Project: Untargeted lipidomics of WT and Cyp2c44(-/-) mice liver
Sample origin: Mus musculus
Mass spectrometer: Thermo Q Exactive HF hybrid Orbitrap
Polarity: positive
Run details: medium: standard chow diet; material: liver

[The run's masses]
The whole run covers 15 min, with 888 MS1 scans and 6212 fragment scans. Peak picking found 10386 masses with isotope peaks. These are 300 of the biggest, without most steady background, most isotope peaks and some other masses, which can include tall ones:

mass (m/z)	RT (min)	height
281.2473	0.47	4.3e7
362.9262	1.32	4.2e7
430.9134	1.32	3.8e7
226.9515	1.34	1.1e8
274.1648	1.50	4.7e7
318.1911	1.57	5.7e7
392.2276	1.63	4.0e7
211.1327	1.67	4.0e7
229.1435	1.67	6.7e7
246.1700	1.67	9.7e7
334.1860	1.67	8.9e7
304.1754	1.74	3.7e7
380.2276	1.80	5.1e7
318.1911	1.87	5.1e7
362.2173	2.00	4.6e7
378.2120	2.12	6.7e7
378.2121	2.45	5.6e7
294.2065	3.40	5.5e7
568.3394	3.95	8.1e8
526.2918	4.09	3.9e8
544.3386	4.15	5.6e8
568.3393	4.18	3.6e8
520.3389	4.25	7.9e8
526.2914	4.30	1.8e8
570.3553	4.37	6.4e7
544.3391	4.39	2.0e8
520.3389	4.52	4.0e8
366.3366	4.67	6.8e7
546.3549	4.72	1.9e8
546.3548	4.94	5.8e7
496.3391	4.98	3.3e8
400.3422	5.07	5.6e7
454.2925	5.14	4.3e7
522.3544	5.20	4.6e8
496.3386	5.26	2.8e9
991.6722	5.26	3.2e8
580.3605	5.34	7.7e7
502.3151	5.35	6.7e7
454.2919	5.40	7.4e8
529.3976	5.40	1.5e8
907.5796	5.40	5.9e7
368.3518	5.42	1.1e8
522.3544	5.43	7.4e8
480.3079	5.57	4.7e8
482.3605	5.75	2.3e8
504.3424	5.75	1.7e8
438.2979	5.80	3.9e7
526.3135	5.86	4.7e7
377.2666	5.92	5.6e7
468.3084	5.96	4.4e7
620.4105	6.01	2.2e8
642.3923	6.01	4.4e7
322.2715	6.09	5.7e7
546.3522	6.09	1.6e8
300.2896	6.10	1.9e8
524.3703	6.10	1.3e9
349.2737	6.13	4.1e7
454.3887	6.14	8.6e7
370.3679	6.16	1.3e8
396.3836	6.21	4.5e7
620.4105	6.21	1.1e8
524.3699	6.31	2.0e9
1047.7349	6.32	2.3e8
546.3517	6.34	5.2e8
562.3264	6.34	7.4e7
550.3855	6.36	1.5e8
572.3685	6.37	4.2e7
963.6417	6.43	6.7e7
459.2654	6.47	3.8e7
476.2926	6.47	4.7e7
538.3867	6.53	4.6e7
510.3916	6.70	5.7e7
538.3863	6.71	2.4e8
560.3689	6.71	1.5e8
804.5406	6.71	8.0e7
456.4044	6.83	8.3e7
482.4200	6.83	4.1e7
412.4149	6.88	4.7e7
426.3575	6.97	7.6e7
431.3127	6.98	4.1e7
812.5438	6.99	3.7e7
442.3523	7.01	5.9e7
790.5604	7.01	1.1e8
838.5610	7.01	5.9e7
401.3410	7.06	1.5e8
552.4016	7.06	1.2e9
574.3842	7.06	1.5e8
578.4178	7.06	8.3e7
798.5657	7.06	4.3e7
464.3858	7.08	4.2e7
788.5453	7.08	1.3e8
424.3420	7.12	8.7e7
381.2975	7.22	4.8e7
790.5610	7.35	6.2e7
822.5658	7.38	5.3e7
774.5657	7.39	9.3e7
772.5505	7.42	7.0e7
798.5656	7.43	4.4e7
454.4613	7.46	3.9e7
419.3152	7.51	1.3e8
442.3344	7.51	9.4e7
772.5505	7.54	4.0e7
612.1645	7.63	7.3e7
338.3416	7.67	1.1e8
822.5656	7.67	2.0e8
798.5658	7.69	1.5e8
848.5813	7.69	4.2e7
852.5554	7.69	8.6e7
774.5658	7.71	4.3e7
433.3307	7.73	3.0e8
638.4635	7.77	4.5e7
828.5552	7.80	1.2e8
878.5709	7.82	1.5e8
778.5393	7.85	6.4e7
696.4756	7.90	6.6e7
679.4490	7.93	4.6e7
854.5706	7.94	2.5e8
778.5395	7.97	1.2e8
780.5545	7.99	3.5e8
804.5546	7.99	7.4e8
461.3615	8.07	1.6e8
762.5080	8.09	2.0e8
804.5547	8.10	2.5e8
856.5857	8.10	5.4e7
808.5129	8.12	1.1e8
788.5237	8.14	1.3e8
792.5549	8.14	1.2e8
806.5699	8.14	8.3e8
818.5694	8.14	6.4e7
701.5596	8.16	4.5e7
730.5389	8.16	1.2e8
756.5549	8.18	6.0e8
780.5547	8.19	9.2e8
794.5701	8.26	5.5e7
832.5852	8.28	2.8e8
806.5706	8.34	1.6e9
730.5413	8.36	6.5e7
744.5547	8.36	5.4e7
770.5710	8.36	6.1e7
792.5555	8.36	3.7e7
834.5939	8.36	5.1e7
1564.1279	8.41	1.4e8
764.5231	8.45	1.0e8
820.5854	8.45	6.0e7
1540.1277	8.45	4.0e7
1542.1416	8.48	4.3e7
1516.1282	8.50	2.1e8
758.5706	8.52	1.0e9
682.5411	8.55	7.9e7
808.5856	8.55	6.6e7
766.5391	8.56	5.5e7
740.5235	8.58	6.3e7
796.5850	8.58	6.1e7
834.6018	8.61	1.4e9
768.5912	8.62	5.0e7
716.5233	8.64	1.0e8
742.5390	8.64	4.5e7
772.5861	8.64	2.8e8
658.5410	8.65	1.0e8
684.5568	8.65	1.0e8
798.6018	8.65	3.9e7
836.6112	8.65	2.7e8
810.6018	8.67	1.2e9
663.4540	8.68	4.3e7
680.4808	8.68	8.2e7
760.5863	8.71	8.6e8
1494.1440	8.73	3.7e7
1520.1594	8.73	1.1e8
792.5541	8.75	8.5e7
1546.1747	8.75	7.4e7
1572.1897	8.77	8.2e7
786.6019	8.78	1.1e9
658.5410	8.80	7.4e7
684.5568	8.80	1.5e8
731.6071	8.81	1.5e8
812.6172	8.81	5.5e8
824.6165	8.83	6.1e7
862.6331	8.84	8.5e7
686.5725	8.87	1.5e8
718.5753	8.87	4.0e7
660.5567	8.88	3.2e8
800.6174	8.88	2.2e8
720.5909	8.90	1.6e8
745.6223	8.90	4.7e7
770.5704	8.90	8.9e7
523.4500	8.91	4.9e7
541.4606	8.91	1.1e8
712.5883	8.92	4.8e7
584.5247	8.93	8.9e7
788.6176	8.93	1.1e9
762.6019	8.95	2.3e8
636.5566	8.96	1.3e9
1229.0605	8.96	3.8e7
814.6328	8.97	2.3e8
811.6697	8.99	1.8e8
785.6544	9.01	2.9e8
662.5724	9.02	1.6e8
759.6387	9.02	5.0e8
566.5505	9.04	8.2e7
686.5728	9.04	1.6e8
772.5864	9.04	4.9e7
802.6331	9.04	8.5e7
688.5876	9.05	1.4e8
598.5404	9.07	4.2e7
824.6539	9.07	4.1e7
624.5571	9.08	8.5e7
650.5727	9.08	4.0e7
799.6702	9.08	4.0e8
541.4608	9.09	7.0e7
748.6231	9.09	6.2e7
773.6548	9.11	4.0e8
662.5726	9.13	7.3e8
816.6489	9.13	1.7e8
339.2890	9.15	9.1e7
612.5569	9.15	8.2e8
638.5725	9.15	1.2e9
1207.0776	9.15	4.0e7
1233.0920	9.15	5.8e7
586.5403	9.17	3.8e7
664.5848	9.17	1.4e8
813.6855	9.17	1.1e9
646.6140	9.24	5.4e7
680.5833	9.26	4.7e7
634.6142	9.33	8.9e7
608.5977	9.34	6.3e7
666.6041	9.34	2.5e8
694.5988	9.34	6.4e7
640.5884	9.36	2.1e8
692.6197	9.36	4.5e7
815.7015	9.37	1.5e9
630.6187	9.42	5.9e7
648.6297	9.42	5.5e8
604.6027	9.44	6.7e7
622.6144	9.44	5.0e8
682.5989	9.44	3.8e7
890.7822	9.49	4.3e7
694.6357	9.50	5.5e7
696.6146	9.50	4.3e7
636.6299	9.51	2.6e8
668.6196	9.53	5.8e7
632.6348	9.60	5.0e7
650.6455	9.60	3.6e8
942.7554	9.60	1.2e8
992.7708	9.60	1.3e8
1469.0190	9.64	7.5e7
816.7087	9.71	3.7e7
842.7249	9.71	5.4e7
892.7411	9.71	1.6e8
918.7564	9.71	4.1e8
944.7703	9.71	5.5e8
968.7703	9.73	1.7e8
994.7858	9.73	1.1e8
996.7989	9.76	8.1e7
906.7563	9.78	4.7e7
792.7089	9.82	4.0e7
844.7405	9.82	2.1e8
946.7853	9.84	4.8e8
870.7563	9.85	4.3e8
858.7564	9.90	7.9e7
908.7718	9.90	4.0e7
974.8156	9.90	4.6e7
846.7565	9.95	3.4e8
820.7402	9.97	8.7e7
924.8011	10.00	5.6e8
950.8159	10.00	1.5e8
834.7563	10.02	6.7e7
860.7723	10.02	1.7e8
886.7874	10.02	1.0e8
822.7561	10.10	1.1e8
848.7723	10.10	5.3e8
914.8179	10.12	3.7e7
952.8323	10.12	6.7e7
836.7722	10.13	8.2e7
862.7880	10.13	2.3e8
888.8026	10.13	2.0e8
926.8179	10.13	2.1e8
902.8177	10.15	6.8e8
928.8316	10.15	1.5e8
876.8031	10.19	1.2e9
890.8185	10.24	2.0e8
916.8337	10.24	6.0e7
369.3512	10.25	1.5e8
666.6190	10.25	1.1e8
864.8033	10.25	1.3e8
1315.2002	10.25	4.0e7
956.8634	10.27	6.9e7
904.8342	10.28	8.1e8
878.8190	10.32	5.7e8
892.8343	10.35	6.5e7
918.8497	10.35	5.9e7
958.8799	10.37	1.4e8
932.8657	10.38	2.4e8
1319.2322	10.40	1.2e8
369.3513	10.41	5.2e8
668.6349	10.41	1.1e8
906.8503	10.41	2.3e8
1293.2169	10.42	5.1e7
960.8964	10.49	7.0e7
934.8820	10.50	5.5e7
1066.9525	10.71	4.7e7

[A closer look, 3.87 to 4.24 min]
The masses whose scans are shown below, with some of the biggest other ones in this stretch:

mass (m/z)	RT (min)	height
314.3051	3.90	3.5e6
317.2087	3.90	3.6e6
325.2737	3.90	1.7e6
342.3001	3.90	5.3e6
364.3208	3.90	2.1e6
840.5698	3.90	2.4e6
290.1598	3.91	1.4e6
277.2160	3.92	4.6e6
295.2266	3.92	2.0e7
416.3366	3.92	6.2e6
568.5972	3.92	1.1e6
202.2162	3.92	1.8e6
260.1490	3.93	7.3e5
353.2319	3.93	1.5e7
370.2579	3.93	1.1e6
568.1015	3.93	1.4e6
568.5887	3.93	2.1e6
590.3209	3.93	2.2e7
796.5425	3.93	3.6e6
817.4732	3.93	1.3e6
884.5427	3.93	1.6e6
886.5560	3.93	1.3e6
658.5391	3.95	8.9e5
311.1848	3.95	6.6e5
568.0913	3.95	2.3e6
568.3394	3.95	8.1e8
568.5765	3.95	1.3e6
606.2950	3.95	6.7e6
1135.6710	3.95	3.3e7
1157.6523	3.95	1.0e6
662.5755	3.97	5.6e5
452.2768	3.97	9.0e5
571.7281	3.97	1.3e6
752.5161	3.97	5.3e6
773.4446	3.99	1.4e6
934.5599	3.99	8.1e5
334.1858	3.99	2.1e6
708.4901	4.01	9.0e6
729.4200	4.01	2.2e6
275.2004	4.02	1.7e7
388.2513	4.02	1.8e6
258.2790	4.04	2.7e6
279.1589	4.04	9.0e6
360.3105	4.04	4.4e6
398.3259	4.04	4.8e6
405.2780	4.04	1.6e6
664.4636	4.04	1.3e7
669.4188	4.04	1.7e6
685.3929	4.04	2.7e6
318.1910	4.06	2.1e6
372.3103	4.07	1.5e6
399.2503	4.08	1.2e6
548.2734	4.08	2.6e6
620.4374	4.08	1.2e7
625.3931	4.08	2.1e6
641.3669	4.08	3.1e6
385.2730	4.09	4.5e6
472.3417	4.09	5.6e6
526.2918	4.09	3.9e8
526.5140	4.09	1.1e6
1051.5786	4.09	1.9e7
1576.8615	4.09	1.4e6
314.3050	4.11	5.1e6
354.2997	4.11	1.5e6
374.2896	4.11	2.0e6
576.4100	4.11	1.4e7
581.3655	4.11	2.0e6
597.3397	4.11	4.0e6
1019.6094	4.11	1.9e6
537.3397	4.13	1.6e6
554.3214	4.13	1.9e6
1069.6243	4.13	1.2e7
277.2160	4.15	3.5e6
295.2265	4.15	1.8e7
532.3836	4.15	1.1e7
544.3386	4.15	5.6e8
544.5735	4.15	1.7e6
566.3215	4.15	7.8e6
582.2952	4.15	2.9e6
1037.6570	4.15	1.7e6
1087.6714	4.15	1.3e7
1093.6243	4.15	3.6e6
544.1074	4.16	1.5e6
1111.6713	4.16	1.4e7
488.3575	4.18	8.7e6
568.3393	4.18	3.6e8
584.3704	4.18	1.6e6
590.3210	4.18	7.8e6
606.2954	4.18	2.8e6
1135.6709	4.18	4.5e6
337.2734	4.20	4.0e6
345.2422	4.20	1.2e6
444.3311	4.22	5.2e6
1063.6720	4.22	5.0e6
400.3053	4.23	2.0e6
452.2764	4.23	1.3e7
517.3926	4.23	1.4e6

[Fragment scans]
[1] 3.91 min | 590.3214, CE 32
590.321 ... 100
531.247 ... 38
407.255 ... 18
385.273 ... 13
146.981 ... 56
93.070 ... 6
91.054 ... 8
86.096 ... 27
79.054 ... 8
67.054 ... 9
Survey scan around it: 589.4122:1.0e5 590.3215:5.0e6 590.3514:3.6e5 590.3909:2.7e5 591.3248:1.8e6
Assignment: Tentatively the lipid LPC 22:6 (C30H50NO7P, [M+Na]+). (p = 0.60).
Peaks: 590.321 C30H50NNaO7P+ (precursor); 531.247 C27H41NaO7P+; 146.981 C2H5NaO4P+; 93.070 C7H9+; 91.054 C7H7+; 86.096 C5H12N+; 79.054 C6H7+; 67.054 C5H7+

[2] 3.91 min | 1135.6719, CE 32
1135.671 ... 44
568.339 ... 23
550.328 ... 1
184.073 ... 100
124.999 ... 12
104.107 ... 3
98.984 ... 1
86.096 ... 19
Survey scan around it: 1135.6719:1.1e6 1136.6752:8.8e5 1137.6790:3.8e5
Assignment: Comes out with scan 1, and the two masses fit one molecule, C30H50NO7P, as [M+Na]+ there and [2M+H]+ here. The ion is then C60H101N2O14P2+.
Peaks: 1135.671 C60H101N2O14P2+ (precursor); 184.073 C5H15NO4P+; 124.999 C2H6O4P+; 86.096 C5H12N+

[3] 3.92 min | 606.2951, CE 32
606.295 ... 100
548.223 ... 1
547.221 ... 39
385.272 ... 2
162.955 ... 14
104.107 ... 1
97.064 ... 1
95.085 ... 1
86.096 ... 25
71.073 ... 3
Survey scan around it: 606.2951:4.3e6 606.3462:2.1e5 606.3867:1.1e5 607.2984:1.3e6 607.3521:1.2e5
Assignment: Elutes with scan 1, and together they fit one molecule, C30H50NO7P, as [M+Na]+ there and [M+K]+ here. Probably LPC 22:6, C30H50NO7P, as [M+K]+. Another ion of the same compound would help confirm this. (p = 0.77).
Peaks: 606.295 C30H50KNO7P+ (precursor); 547.221 C27H41KO7P+; 162.955 C2H5KO4P+; 86.096 C5H12N+

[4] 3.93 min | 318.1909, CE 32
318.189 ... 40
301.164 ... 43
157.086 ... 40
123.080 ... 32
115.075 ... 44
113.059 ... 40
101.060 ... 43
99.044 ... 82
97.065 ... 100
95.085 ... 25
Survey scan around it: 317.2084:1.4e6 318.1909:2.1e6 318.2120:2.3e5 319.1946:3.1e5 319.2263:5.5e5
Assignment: Ion C15H28NO6+, likely [M+NH4]+ of C15H24O6; structure open. (p = 0.93).
Peaks: 318.189 C15H28NO6+ (precursor); 301.164 C15H25O6+; 157.086 C8H13O3+; 115.075 C6H11O2+; 113.059 C6H9O2+; 101.060 C5H9O2+; 99.044 C5H7O2+; 97.065 C6H9O+; 95.085 C7H11+

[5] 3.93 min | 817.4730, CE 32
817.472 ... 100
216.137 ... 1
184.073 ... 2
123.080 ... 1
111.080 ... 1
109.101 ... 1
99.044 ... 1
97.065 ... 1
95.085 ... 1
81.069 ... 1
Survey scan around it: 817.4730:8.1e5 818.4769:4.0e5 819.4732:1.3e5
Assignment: Low-mass fragments fit 109.101 C8H13+, 95.085 C7H11+, 81.069 C6H9+. No confident formula. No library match.

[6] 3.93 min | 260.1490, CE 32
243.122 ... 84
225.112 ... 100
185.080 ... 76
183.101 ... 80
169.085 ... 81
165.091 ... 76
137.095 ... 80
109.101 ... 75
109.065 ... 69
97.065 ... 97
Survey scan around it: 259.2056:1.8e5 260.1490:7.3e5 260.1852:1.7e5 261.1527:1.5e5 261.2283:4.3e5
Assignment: Ion C12H22NO5+, likely [M+NH4]+ of C12H18O5; structure open. (p = 0.94).
Peaks: 243.122 C12H19O5+; 225.112 C12H17O4+; 185.080 C9H13O4+; 183.101 C10H15O3+; 169.085 C9H13O3+; 165.091 C10H13O2+; 137.095 C9H13O+; 109.101 C8H13+; 109.065 C7H9O+; 97.065 C6H9O+

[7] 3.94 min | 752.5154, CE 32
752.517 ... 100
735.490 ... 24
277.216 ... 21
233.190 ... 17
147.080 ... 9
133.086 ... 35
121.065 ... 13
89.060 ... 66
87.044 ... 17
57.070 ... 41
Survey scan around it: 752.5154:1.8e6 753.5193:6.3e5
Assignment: [M+NH4]+ of C38H70O13; best candidate, uncertain: CC(C)(C)CC(C)(C)c1ccc(OCCOCCOCCOCCOCCOCCOCCOCCOCCOCCOCCOCCO)cc1. (p = 0.57). Class: Benzene and substituted derivatives.
Peaks: 752.517 C38H74NO13+ (precursor); 735.490 C38H71O13+; 277.216 C18H29O2+; 233.190 C16H25O+; 147.080 C10H11O+; 133.086 C6H13O3+; 121.065 C8H9O+; 89.060 C4H9O2+; 87.044 C4H7O2+; 57.070 C4H9+
Ranked candidates for C38H70O13 [M+NH4]+: CC(C)(C)CC(C)(C)c1ccc(OCCOCCOCCOCCOCCOCCOCCOCCOCCOCCOCCOCCO)cc1, p=0.57; CCCCCCCCc1ccc(OCCOCCOCCOCCOCCOCCOCCOCCOCCOCCOCCOCCO)cc1, p=0.08; not listed, p=0.35

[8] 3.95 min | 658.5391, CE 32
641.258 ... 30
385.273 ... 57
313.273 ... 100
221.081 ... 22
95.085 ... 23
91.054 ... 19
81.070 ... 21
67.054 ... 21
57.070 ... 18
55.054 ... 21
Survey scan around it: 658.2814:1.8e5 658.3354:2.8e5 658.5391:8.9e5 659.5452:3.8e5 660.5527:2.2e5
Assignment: [M+NH4]+ of DG 16:0_22:6, C41H68O5 (rule-based lipid annotation).
Peaks: 385.273 C25H37O3+; 313.273 C19H37O3+; 221.081 C12H13O4+; 95.085 C7H11+; 91.054 C7H7+; 81.070 C6H9+; 67.054 C5H7+; 57.070 C4H9+; 55.054 C4H7+

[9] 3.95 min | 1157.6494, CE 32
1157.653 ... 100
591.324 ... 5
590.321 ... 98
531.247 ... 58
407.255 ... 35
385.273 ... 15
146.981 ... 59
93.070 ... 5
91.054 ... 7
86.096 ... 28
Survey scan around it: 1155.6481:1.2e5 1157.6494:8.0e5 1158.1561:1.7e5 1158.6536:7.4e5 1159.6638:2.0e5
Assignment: Comes out with scan 3, and together they fit one molecule, C30H50NO7P, as [M+K]+ there and [2M+Na]+ here. So this ion is probably C60H100N2NaO14P2+.

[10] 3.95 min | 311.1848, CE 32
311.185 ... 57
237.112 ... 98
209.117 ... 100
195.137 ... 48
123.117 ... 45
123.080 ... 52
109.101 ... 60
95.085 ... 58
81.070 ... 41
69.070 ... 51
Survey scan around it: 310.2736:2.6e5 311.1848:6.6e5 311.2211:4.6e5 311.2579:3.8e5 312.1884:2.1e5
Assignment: Tentative composition C17H27O5+. (p = 0.56) The spectrum may be mixed.
Peaks: 311.185 C17H27O5+ (precursor); 237.112 C13H17O4+; 209.117 C12H17O3+; 195.137 C12H19O2+; 109.101 C8H13+; 95.085 C7H11+; 81.070 C6H9+; 69.070 C5H9+

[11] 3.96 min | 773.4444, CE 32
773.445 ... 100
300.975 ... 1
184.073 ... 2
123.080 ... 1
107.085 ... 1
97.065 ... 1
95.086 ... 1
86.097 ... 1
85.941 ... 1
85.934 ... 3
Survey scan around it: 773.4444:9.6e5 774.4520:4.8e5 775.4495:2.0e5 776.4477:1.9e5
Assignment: Comes out with scan 7, and together they fit one molecule, C38H70O13, as [M+NH4]+ there and [M+K]+ here. From this scan alone: Low-mass fragments fit 107.085 C8H11+, 95.086 C7H11+, 86.097 C5H12N+. No confident formula. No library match.

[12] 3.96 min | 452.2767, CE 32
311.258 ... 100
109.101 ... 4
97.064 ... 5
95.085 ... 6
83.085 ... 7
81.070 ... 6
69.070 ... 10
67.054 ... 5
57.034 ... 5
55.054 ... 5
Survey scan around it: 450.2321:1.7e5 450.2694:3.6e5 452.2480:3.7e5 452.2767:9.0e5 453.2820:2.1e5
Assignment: Lipid: LPE 16:1 (C21H42NO7P, [M+H]+).
Peaks: 311.258 C19H35O3+; 109.101 C8H13+; 97.064 C6H9O+; 95.085 C7H11+; 83.085 C6H11+; 81.070 C6H9+; 69.070 C5H9+; 67.054 C5H7+; 57.034 C3H5O+; 55.054 C4H7+

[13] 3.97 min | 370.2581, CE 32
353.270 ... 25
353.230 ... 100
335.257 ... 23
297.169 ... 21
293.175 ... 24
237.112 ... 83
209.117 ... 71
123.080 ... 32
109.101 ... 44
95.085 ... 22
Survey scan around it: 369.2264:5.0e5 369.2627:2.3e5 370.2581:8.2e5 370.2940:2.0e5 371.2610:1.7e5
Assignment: Tentative composition C20H36NO5+. Another ion of the same compound would help confirm this. (p = 0.82).
Peaks: 353.230 C20H33O5+; 297.169 C16H25O5+; 293.175 C17H25O4+; 209.117 C12H17O3+; 109.101 C8H13+; 95.085 C7H11+

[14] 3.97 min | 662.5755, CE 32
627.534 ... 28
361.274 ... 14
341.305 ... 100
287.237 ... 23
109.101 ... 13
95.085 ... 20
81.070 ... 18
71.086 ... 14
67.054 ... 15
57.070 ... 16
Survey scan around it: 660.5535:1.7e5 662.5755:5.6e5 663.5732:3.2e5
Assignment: diacylglycerol; DG 18:0_20:4; C41H72O5; [M+NH4]+.
Peaks: 627.534 C41H71O4+; 361.274 C23H37O3+; 341.305 C21H41O3+; 287.237 C20H31O+; 109.101 C8H13+; 95.085 C7H11+; 81.070 C6H9+; 71.086 C5H11+; 67.054 C5H7+; 57.070 C4H9+

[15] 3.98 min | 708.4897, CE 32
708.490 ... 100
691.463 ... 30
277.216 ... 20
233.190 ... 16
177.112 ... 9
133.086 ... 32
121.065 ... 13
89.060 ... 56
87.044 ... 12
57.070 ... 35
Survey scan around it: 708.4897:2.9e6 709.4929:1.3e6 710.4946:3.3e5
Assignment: Likely Octoxynol-11, CC(C)(C)CC(C)(C)c1ccc(OCCOCCOCCOCCOCCOCCOCCOCCOCCOCCOCCO)cc1 (C36H66O12, [M+NH4]+). (p = 0.74). Class: Benzene and substituted derivatives.
Peaks: 708.490 C36H70NO12+ (precursor); 691.463 C36H67O12+; 277.216 C18H29O2+; 233.190 C16H25O+; 177.112 C8H17O4+; 133.086 C6H13O3+; 121.065 C8H9O+; 89.060 C4H9O2+; 87.044 C4H7O2+; 57.070 C4H9+
Ranked candidates for C36H66O12 [M+NH4]+: Octoxynol-11, CC(C)(C)CC(C)(C)c1ccc(OCCOCCOCCOCCOCCOCCOCCOCCOCCOCCOCCO)cc1, p=0.74; CCCCCCCCc1ccc(OCCOCCOCCOCCOCCOCCOCCOCCOCCOCCOCCO)cc1, p=0.03; not listed, p=0.23

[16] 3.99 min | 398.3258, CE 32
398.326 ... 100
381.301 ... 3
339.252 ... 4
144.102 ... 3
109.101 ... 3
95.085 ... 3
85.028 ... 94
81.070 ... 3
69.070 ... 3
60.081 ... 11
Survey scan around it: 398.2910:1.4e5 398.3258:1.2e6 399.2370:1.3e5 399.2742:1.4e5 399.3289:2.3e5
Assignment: acylcarnitine; CAR 16:1; C23H43NO4; [M+H]+.
Peaks: 398.326 C23H44NO4+ (precursor); 339.252 C20H35O4+; 85.028 C4H5O2+; 60.081 C3H10N+

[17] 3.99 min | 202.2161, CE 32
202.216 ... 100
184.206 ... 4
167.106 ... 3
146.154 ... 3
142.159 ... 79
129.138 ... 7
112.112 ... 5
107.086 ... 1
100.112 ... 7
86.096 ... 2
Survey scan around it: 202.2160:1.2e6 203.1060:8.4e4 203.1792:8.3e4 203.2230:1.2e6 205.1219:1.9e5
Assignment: Ion C12H28NO+, likely [M+H]+ of C12H27NO; structure open. (p = 0.97). Class: Organonitrogen compounds.
Peaks: 202.216 C12H28NO+ (precursor); 184.206 C12H26N+; 142.159 C9H20N+; 100.112 C6H14N+
Ranked candidates for C12H27NO [M+H]+: 4-(dibutylamino)butan-2-ol, CCCCN(CCCC)CCC(C)O (in silico), p=0.16; not listed, p=0.84

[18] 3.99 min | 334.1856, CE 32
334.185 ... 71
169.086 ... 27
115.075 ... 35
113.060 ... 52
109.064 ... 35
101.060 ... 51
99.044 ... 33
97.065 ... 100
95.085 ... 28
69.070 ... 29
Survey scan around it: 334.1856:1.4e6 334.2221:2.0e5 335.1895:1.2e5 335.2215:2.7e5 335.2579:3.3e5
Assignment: Ion formula C15H28NO7+; adduct and structure open. (p = 0.98).
Peaks: 334.185 C15H28NO7+ (precursor); 169.086 C9H13O3+; 115.075 C6H11O2+; 113.060 C6H9O2+; 109.064 C7H9O+; 101.060 C5H9O2+; 99.044 C5H7O2+; 97.065 C6H9O+; 95.085 C7H11+; 69.070 C5H9+

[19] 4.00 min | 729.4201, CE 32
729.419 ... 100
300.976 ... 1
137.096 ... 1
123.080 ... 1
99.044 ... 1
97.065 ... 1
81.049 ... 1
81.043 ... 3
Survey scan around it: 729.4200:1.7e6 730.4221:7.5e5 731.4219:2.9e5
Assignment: Appears at about the same time as scan 15, and together they fit one molecule, C36H66O12, as [M+NH4]+ there and [M+K]+ here. The ion is then C36H66KO12+.

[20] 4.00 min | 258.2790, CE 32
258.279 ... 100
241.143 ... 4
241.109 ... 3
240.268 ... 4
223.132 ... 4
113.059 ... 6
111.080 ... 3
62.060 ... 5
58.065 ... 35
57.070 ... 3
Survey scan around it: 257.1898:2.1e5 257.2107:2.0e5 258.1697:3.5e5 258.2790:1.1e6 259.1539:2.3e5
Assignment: Tentative composition C16H36NO+. (p = 0.80).
Peaks: 258.279 C16H36NO+ (precursor); 240.268 C16H34N+; 62.060 C2H8NO+; 58.065 C3H8N+; 57.070 C4H9+

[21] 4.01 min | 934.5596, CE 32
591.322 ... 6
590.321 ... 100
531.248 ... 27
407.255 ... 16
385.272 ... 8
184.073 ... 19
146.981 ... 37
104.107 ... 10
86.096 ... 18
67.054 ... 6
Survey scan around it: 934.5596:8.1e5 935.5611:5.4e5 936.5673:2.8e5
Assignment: Low-mass fragments fit 104.107 C5H14NO+, 86.096 C5H12N+, 67.054 C5H7+. No confident formula. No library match.

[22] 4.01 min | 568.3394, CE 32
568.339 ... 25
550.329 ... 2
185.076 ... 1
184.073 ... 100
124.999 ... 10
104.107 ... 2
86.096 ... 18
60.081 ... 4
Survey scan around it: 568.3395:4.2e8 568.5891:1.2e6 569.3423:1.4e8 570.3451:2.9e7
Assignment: Comes out with scan 3, and the two masses fit one molecule, C30H50NO7P, as [M+K]+ there and [M+H]+ here. Lipid LPC 22:6 (C30H50NO7P, [M+H]+), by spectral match. Belongs to lysophosphatidylcholine.
Peaks: 568.339 C30H51NO7P+ (precursor); 550.329 C30H49NO6P+; 184.073 C5H15NO4P+; 124.999 C2H6O4P+; 104.107 C5H14NO+; 86.096 C5H12N+

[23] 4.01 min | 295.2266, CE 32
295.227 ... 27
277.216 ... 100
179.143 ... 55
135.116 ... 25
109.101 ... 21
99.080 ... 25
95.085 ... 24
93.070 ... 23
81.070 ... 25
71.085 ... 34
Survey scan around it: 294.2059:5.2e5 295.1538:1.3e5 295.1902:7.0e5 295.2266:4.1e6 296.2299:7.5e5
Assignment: Ion C18H31O3+, likely [M+H]+ of C18H30O3; structure open. (p = 0.90).
Peaks: 295.227 C18H31O3+ (precursor); 277.216 C18H29O2+; 179.143 C12H19O+; 135.116 C10H15+; 109.101 C8H13+; 99.080 C6H11O+; 95.085 C7H11+; 93.070 C7H9+; 81.070 C6H9+; 71.085 C5H11+

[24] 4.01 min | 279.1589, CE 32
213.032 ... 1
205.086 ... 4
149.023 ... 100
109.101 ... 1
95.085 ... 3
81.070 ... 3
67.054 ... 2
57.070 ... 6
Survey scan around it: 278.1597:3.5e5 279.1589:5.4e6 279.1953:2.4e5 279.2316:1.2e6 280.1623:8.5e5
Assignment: Tentatively Dibutyl phthalate, CCCCOC(=O)c1ccccc1C(=O)OCCCC or a related isomer (C16H22O4, [M+H]+). (p = 0.67). Class: Benzene and substituted derivatives.
Peaks: 149.023 C8H5O3+; 57.070 C4H9+

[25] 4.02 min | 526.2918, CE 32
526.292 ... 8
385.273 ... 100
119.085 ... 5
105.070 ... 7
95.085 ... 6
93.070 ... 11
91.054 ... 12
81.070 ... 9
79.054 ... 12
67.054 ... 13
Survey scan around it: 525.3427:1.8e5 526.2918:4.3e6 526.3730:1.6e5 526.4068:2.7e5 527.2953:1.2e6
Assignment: LPE 22:6, C27H44NO7P, [M+H]+; lysophosphatidylethanolamine by its class-specific fragments.
Peaks: 526.292 C27H45NO7P+ (precursor); 385.273 C25H37O3+; 119.085 C9H11+; 105.070 C8H9+; 95.085 C7H11+; 93.070 C7H9+; 91.054 C7H7+; 81.070 C6H9+; 79.054 C6H7+; 67.054 C5H7+

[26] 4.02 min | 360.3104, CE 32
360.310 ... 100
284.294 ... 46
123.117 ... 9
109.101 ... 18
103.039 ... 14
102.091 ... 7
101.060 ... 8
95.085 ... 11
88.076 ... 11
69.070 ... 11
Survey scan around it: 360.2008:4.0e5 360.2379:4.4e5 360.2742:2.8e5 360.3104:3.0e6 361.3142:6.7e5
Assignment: Ion formula C20H42NO4+; adduct and structure open. Another ion of the same compound would help confirm this. (p = 0.91).
Peaks: 360.310 C20H42NO4+ (precursor); 284.294 C18H38NO+; 109.101 C8H13+; 103.039 C4H7O3+; 102.091 C5H12NO+; 101.060 C5H9O2+; 95.085 C7H11+; 88.076 C4H10NO+; 69.070 C5H9+

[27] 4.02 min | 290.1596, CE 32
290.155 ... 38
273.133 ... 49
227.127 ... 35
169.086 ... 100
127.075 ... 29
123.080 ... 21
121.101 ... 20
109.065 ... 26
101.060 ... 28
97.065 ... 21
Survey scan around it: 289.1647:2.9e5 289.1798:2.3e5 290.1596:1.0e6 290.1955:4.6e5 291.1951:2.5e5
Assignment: Ion formula C13H24NO6+; adduct and structure open. (p = 0.98).
Peaks: 273.133 C13H21O6+; 227.127 C12H19O4+; 169.086 C9H13O3+; 127.075 C7H11O2+; 109.065 C7H9O+; 101.060 C5H9O2+; 97.065 C6H9O+

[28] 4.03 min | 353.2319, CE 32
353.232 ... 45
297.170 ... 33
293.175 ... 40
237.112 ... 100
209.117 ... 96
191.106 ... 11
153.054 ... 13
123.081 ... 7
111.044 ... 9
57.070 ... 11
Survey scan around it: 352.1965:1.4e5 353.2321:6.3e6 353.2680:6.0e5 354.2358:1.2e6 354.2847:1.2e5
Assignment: Tentative composition C20H33O5+. (p = 0.83).
Peaks: 353.232 C20H33O5+ (precursor); 297.170 C16H25O5+; 293.175 C17H25O4+; 237.112 C13H17O4+; 209.117 C12H17O3+; 191.106 C12H15O2+; 153.054 C8H9O3+; 111.044 C6H7O2+; 57.070 C4H9+

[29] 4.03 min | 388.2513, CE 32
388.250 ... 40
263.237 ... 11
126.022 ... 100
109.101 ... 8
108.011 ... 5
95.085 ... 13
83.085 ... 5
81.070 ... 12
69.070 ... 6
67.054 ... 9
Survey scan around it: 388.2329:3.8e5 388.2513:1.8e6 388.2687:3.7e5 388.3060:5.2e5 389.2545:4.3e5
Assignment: Probably FA 18:2 amide of taurine, C20H37NO4S, as [M+H]+. (p = 0.82).
Peaks: 388.250 C20H38NO4S+ (precursor); 263.237 C18H31O+; 126.022 C2H8NO3S+; 109.101 C8H13+; 108.011 C2H6NO2S+; 95.085 C7H11+; 83.085 C6H11+; 81.070 C6H9+; 69.070 C5H9+; 67.054 C5H7+

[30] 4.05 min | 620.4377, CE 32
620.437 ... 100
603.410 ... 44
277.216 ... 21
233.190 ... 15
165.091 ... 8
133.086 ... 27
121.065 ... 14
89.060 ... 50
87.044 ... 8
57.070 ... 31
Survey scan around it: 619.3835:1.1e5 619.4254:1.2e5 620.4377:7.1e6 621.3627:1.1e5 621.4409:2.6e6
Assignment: Level 3: related to the [M+NH4]+ ion of Nonoxynol-9, CCCCCCCCCc1ccc(OCCOCCOCCOCCOCCOCCOCCOCCOCCO)cc1, with -CH2 (-14.0157 Da). 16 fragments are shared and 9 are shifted. Ion C32H62NO10+, neutral C32H58O10. Likely change: one CH2 fewer (demethylated form or lower homolog). The formula is firmer than the structure.
Peaks: 620.437 C32H62NO10+ (precursor); 603.410 C32H59O10+; 277.216 C18H29O2+; 233.190 C16H25O+; 165.091 C10H13O2+; 133.086 C6H13O3+; 121.065 C8H9O+; 89.060 C4H9O2+; 87.044 C4H7O2+; 57.070 C4H9+

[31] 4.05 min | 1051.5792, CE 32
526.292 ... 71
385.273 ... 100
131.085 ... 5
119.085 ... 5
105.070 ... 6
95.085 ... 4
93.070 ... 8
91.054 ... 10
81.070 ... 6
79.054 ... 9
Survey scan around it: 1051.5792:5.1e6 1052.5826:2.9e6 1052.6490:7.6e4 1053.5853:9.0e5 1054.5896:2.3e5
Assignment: Appears at about the same time as scan 25, and the two masses fit one molecule, C27H44NO7P, as [M+H]+ there and [2M+H]+ here. So this ion is probably C54H89N2O14P2+.
Peaks: 131.085 C10H11+; 119.085 C9H11+; 105.070 C8H9+; 95.085 C7H11+; 93.070 C7H9+; 91.054 C7H7+; 81.070 C6H9+; 79.054 C6H7+

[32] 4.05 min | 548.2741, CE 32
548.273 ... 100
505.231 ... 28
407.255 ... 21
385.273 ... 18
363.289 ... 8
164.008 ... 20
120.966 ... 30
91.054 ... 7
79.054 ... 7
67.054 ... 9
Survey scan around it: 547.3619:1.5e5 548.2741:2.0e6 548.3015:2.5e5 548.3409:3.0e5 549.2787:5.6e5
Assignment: Appears at about the same time as scan 25, and the two masses fit one molecule, C27H44NO7P, as [M+H]+ there and [M+Na]+ here. So this ion is probably C27H44NNaO7P+.
Peaks: 548.273 C27H44NNaO7P+ (precursor); 505.231 C25H39NaO7P+; 407.255 C25H36NaO3+; 363.289 C23H39O3+; 164.008 C2H8NNaO4P+; 91.054 C7H7+; 79.054 C6H7+; 67.054 C5H7+

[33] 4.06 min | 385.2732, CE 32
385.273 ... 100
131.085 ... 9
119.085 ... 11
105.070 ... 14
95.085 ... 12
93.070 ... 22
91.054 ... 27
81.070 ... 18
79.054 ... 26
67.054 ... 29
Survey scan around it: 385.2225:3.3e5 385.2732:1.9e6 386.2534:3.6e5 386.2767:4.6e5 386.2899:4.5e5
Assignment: Elutes with scan 25, whose fragments include this mass, so it may be a piece formed before the scan. Going by this scan only: Ion formula C25H37O3+; adduct and structure open. (p = 0.99).
Peaks: 385.273 C25H37O3+ (precursor); 131.085 C10H11+; 119.085 C9H11+; 105.070 C8H9+; 95.085 C7H11+; 93.070 C7H9+; 91.054 C7H7+; 81.070 C6H9+; 79.054 C6H7+; 67.054 C5H7+

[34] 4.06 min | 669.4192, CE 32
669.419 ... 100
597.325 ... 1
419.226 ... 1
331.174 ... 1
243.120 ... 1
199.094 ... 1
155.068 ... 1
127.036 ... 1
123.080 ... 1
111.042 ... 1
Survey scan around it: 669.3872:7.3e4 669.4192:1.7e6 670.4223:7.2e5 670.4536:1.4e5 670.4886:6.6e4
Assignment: Ion C34H62NaO11+, likely [M+Na]+ of C34H62O11; structure open. Another ion of the same compound would help confirm this. (p = 0.91).
Peaks: 669.419 C34H62NaO11+ (precursor); 597.325 C29H50NaO11+; 243.120 C10H20NaO5+; 199.094 C8H16NaO4+; 155.068 C6H12NaO3+; 127.036 C4H8NaO3+; 111.042 C4H8NaO2+

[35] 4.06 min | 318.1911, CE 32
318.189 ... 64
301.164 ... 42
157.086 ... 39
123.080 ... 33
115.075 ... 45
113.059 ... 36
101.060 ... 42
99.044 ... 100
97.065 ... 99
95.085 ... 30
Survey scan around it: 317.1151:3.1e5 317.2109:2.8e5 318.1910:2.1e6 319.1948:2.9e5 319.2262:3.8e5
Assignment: Ion formula C15H28NO6+; adduct and structure open. (p = 0.98).
Peaks: 318.189 C15H28NO6+ (precursor); 301.164 C15H25O6+; 157.086 C8H13O3+; 115.075 C6H11O2+; 113.059 C6H9O2+; 101.060 C5H9O2+; 99.044 C5H7O2+; 97.065 C6H9O+; 95.085 C7H11+

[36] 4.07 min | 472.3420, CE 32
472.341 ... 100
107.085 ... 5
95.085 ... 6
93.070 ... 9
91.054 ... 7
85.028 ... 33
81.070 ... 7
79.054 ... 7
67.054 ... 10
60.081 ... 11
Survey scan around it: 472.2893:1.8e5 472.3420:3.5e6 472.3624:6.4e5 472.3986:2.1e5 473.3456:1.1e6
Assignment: Ion formula C29H46NO4+; adduct and structure open. (p = 1.00). Class: Fatty Acyls.
Peaks: 472.341 C29H46NO4+ (precursor); 107.085 C8H11+; 95.085 C7H11+; 93.070 C7H9+; 91.054 C7H7+; 85.028 C4H5O2+; 81.070 C6H9+; 79.054 C6H7+; 67.054 C5H7+; 60.081 C3H10N+

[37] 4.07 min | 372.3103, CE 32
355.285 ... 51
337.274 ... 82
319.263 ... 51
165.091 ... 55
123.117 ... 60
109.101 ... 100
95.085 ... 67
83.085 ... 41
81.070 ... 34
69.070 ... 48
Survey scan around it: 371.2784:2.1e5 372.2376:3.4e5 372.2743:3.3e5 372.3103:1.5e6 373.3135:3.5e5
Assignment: Ion formula C21H42NO4+; adduct and structure open. (p = 1.00).
Peaks: 355.285 C21H39O4+; 337.274 C21H37O3+; 319.263 C21H35O2+; 165.091 C10H13O2+; 109.101 C8H13+; 95.085 C7H11+; 83.085 C6H11+; 81.070 C6H9+; 69.070 C5H9+

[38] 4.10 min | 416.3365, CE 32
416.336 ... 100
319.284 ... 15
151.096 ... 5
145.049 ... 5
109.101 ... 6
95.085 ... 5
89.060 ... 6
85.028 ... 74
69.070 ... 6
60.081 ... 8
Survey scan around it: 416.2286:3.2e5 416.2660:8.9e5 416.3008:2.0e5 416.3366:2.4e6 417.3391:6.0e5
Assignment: CAR 16:0;O, C23H45NO5, [M+H]+; acylcarnitine by its class-specific fragments.
Peaks: 416.336 C23H46NO5+ (precursor); 319.284 C18H39O4+; 151.096 C6H15O4+; 145.049 C6H9O4+; 109.101 C8H13+; 95.085 C7H11+; 85.028 C4H5O2+; 69.070 C5H9+; 60.081 C3H10N+

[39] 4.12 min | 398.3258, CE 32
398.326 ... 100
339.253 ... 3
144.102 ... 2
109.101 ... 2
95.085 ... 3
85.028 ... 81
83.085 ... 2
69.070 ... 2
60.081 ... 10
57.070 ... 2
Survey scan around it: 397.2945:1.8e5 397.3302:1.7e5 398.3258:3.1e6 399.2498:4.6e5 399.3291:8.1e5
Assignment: acylcarnitine; CAR 16:1; C23H43NO4; [M+H]+. The chain is known only by its carbons and double bonds.
Peaks: 398.326 C23H44NO4+ (precursor); 85.028 C4H5O2+; 60.081 C3H10N+

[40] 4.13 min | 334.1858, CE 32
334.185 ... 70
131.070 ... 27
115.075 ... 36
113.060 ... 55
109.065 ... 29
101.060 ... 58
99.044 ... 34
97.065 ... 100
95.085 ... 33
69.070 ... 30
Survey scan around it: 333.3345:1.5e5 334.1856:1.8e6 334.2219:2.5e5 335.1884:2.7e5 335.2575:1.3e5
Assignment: Ion formula C15H28NO7+; adduct and structure open. (p = 0.98).
Peaks: 334.185 C15H28NO7+ (precursor); 131.070 C6H11O3+; 115.075 C6H11O2+; 113.060 C6H9O2+; 109.065 C7H9O+; 101.060 C5H9O2+; 99.044 C5H7O2+; 97.065 C6H9O+; 95.085 C7H11+; 69.070 C5H9+

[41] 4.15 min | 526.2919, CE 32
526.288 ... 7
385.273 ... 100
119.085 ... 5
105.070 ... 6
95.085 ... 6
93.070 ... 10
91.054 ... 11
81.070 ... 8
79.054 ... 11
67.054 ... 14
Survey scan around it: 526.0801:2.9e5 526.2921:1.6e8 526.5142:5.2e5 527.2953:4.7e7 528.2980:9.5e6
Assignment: LPE 22:6, C27H44NO7P, [M+H]+; lysophosphatidylethanolamine by its class-specific fragments.
Peaks: 526.288 C27H45NO7P+ (precursor); 385.273 C25H37O3+; 119.085 C9H11+; 105.070 C8H9+; 95.085 C7H11+; 93.070 C7H9+; 91.054 C7H7+; 81.070 C6H9+; 79.054 C6H7+; 67.054 C5H7+

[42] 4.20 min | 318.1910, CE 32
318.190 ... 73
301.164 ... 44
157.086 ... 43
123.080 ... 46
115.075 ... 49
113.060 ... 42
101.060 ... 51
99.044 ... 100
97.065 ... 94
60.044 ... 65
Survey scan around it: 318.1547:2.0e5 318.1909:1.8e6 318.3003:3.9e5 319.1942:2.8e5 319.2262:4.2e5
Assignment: Ion formula C15H28NO6+; adduct and structure open. (p = 0.96).
Peaks: 318.190 C15H28NO6+ (precursor); 301.164 C15H25O6+; 157.086 C8H13O3+; 115.075 C6H11O2+; 113.060 C6H9O2+; 101.060 C5H9O2+; 99.044 C5H7O2+; 97.065 C6H9O+

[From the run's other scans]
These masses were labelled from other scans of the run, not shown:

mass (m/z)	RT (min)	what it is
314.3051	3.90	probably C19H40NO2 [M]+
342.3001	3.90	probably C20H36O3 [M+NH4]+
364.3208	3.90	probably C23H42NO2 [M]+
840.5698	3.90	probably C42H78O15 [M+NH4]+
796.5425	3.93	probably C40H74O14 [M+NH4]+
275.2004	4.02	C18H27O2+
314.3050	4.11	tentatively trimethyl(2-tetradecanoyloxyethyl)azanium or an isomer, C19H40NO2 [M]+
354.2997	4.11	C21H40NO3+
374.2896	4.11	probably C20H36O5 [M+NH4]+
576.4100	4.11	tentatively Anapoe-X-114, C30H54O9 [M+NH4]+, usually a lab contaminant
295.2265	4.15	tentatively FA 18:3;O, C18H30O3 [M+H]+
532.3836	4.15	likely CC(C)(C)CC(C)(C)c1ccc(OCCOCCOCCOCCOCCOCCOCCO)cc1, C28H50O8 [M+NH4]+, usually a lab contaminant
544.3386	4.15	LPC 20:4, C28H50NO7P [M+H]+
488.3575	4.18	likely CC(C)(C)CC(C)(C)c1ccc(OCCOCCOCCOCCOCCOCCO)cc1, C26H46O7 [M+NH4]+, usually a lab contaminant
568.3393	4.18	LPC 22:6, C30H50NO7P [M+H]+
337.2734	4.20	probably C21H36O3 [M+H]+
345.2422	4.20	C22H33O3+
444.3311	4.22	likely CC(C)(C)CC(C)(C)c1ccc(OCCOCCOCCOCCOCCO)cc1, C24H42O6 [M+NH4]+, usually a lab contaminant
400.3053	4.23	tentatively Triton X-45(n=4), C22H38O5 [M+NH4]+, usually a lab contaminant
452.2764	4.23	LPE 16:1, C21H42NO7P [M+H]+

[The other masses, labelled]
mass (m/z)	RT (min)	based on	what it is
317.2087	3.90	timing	probably [M+Na]+ of the molecule that gives 295.2266 (C18H30O3)
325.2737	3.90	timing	probably [M+H]+ of the molecule that gives 342.3001 (C20H36O3)
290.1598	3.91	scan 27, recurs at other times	C13H24NO6+ (perhaps background, or a peak's tail)
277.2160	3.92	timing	probably [M+H-H2O]+ of the molecule that gives 295.2266 (C18H30O3)
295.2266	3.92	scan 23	probably C18H30O3 [M+H]+
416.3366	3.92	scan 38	CAR 16:0;O, C23H45NO5 [M+H]+
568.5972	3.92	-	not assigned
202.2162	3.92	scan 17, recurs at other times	probably C12H27NO [M+H]+ (perhaps background, or a peak's tail)
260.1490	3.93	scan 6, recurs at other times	probably C12H18O5 [M+NH4]+ (perhaps background, or a peak's tail)
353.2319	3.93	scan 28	tentatively C20H33O5+
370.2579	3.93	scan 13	tentatively C20H36NO5+
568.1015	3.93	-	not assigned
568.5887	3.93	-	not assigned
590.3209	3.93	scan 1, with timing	probably [M+Na]+ of the molecule that gives 568.3394 (putatively LPC 22:6)
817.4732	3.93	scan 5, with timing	probably [M+K]+ of the molecule that gives 796.5425 (C40H74O14)
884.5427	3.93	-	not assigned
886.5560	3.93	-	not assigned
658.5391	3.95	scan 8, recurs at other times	DG 16:0_22:6, C41H68O5 [M+NH4]+ (perhaps background, or a peak's tail)
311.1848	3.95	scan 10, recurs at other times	tentatively C17H27O5+ (the spectrum may be mixed) (perhaps background, or a peak's tail)
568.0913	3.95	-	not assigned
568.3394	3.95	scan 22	putatively LPC 22:6, C30H50NO7P [M+H]+
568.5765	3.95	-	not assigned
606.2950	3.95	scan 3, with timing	probably [M+K]+ of the molecule that gives 568.3394 (putatively LPC 22:6)
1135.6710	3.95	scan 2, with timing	probably [2M+H]+ of the molecule that gives 568.3394 (putatively LPC 22:6)
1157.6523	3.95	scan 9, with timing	probably [2M+Na]+ of the molecule that gives 568.3394 (putatively LPC 22:6)
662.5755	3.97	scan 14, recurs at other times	DG 18:0_20:4, C41H72O5 [M+NH4]+ (perhaps background, or a peak's tail)
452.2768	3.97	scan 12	LPE 16:1, C21H42NO7P [M+H]+
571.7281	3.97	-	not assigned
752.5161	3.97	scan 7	tentatively CC(C)(C)CC(C)(C)c1ccc(OCCOCCOCCOCCOCCOCCOCCOCCOCCOCCOCCOCCO)cc1, C38H70O13 [M+NH4]+, usually a lab contaminant
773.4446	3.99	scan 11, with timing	probably [M+K]+ of the molecule that gives 752.5161 (C38H70O13), usually a lab contaminant
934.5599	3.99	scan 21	not assigned
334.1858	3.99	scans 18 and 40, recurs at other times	C15H28NO7+ (perhaps background, or a peak's tail)
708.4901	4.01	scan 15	likely Octoxynol-11, C36H66O12 [M+NH4]+, usually a lab contaminant
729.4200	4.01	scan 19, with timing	probably [M+K]+ of the molecule that gives 708.4901 (likely Octoxynol-11), usually a lab contaminant
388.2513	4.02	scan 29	likely FA 18:2 amide of taurine, C20H37NO4S [M+H]+
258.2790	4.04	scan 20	tentatively C16H36NO+
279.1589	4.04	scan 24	tentatively Dibutyl phthalate or an isomer, C16H22O4 [M+H]+, usually a lab contaminant
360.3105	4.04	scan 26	probably C20H42NO4+
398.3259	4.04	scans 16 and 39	CAR 16:1, C23H43NO4 [M+H]+
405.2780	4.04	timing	probably [M+NH4]+ of the molecule that gives 388.2513 (likely FA 18:2 amide of taurine)
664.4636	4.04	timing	probably [M+NH4]+ of the molecule that gives 669.4188 (C34H62O11)
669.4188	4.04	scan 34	probably C34H62O11 [M+Na]+
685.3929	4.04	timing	probably [M+K]+ of the molecule that gives 669.4188 (C34H62O11)
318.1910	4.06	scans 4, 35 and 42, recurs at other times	probably C15H24O6 [M+NH4]+ (perhaps background, or a peak's tail)
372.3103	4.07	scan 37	C21H42NO4+
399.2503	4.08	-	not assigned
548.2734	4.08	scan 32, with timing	probably [M+Na]+ of the molecule that gives 526.2918 (LPE 22:6)
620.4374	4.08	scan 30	probably C32H58O10 [M+NH4]+, in a PEG-type series, so probably a contaminant
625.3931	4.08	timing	probably [M+Na]+ of the molecule that gives 620.4374 (C32H58O10), in a PEG-type series, so probably a contaminant
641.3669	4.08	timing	probably [M+K]+ of the molecule that gives 620.4374 (C32H58O10), in a PEG-type series, so probably a contaminant
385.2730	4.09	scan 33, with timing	C25H37O3+, probably an in-source fragment of the molecule that gives 526.2918 (LPE 22:6)
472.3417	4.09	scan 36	C29H46NO4+
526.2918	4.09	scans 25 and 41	LPE 22:6, C27H44NO7P [M+H]+
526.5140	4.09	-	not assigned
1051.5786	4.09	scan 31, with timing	probably [2M+H]+ of the molecule that gives 526.2918 (LPE 22:6)
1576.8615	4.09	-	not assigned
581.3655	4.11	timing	probably [M+Na]+ of the molecule that gives 576.4100 (tentatively Anapoe-X-114), usually a lab contaminant
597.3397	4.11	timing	probably [M+K]+ of the molecule that gives 576.4100 (tentatively Anapoe-X-114), usually a lab contaminant
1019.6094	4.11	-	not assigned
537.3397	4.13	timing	probably [M+Na]+ of the molecule that gives 532.3836 (C28H50O8), usually a lab contaminant
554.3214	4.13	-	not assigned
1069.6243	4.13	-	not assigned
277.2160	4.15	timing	probably [M+H-H2O]+ of the molecule that gives 295.2265 (tentatively FA 18:3;O)
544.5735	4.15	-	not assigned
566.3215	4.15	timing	probably [M+Na]+ of the molecule that gives 544.3386 (LPC 20:4)
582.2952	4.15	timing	probably [M+K]+ of the molecule that gives 544.3386 (LPC 20:4)
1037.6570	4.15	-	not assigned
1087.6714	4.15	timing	probably [2M+H]+ of the molecule that gives 544.3386 (LPC 20:4)
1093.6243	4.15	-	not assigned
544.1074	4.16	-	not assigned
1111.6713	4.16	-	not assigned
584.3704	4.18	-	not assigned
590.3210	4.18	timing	probably [M+Na]+ of the molecule that gives 568.3393 (LPC 22:6)
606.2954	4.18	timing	probably [M+K]+ of the molecule that gives 568.3393 (LPC 22:6)
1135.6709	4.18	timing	probably [2M+H]+ of the molecule that gives 568.3393 (LPC 22:6)
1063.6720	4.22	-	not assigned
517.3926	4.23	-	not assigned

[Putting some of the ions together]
- At 3.90 min, 2 masses probably come from one molecule, C20H36O3: 342.3001 [M+NH4]+ and 325.2737 [M+H]+.
- At 3.92 min, 3 masses probably come from one molecule, C18H30O3: 295.2266 [M+H]+, 317.2087 [M+Na]+ and 277.2160 [M+H-H2O]+.
- At 3.93 min, 2 masses probably come from one molecule, C40H74O14: 796.5425 [M+NH4]+ and 817.4732 [M+K]+.
- At 3.95 min, 5 masses probably come from one molecule, putatively LPC 22:6 (C30H50NO7P): 568.3394 [M+H]+, 590.3209 [M+Na]+, 606.2950 [M+K]+, 1135.6710 [2M+H]+ and 1157.6523 [2M+Na]+.
- At 3.97 min, 2 masses probably come from one molecule, tentatively CC(C)(C)CC(C)(C)c1ccc(OCCOCCOCCOCCOCCOCCOCCOCCOCCOCCOCCOCCO)cc1 (C38H70O13), usually a lab contaminant: 752.5161 [M+NH4]+ and 773.4446 [M+K]+.
- At 4.01 min, 2 masses probably come from one molecule, likely Octoxynol-11 (C36H66O12), usually a lab contaminant: 708.4901 [M+NH4]+ and 729.4200 [M+K]+.
- At 4.02 min, 2 masses probably come from one molecule, likely FA 18:2 amide of taurine (C20H37NO4S): 388.2513 [M+H]+ and 405.2780 [M+NH4]+.
- At 4.04 min, 3 masses probably come from one molecule, C34H62O11: 669.4188 [M+Na]+, 664.4636 [M+NH4]+ and 685.3929 [M+K]+.
- At 4.08 min, 3 masses probably come from one molecule, C32H58O10, in a PEG-type series, so probably a contaminant: 620.4374 [M+NH4]+, 625.3931 [M+Na]+ and 641.3669 [M+K]+.
- At 4.09 min, 4 masses probably come from one molecule, LPE 22:6 (C27H44NO7P): 526.2918 [M+H]+, 548.2734 [M+Na]+, 1051.5786 [2M+H]+ and 385.2730 fragment.
- At 4.11 min, 3 masses probably come from one molecule, tentatively Anapoe-X-114 (C30H54O9), usually a lab contaminant: 576.4100 [M+NH4]+, 581.3655 [M+Na]+ and 597.3397 [M+K]+.
- At 4.15 min, 4 masses probably come from one molecule, LPC 20:4 (C28H50NO7P): 544.3386 [M+H]+, 566.3215 [M+Na]+, 582.2952 [M+K]+ and 1087.6714 [2M+H]+.
- At 4.15 min, 2 masses probably come from one molecule, likely CC(C)(C)CC(C)(C)c1ccc(OCCOCCOCCOCCOCCOCCOCCO)cc1 (C28H50O8), usually a lab contaminant: 532.3836 [M+NH4]+ and 537.3397 [M+Na]+.
- At 4.15 min, 2 masses probably come from one molecule, tentatively FA 18:3;O (C18H30O3): 295.2265 [M+H]+ and 277.2160 [M+H-H2O]+.
- At 4.18 min, 4 masses probably come from one molecule, LPC 22:6 (C30H50NO7P): 568.3393 [M+H]+, 590.3210 [M+Na]+, 606.2954 [M+K]+ and 1135.6709 [2M+H]+.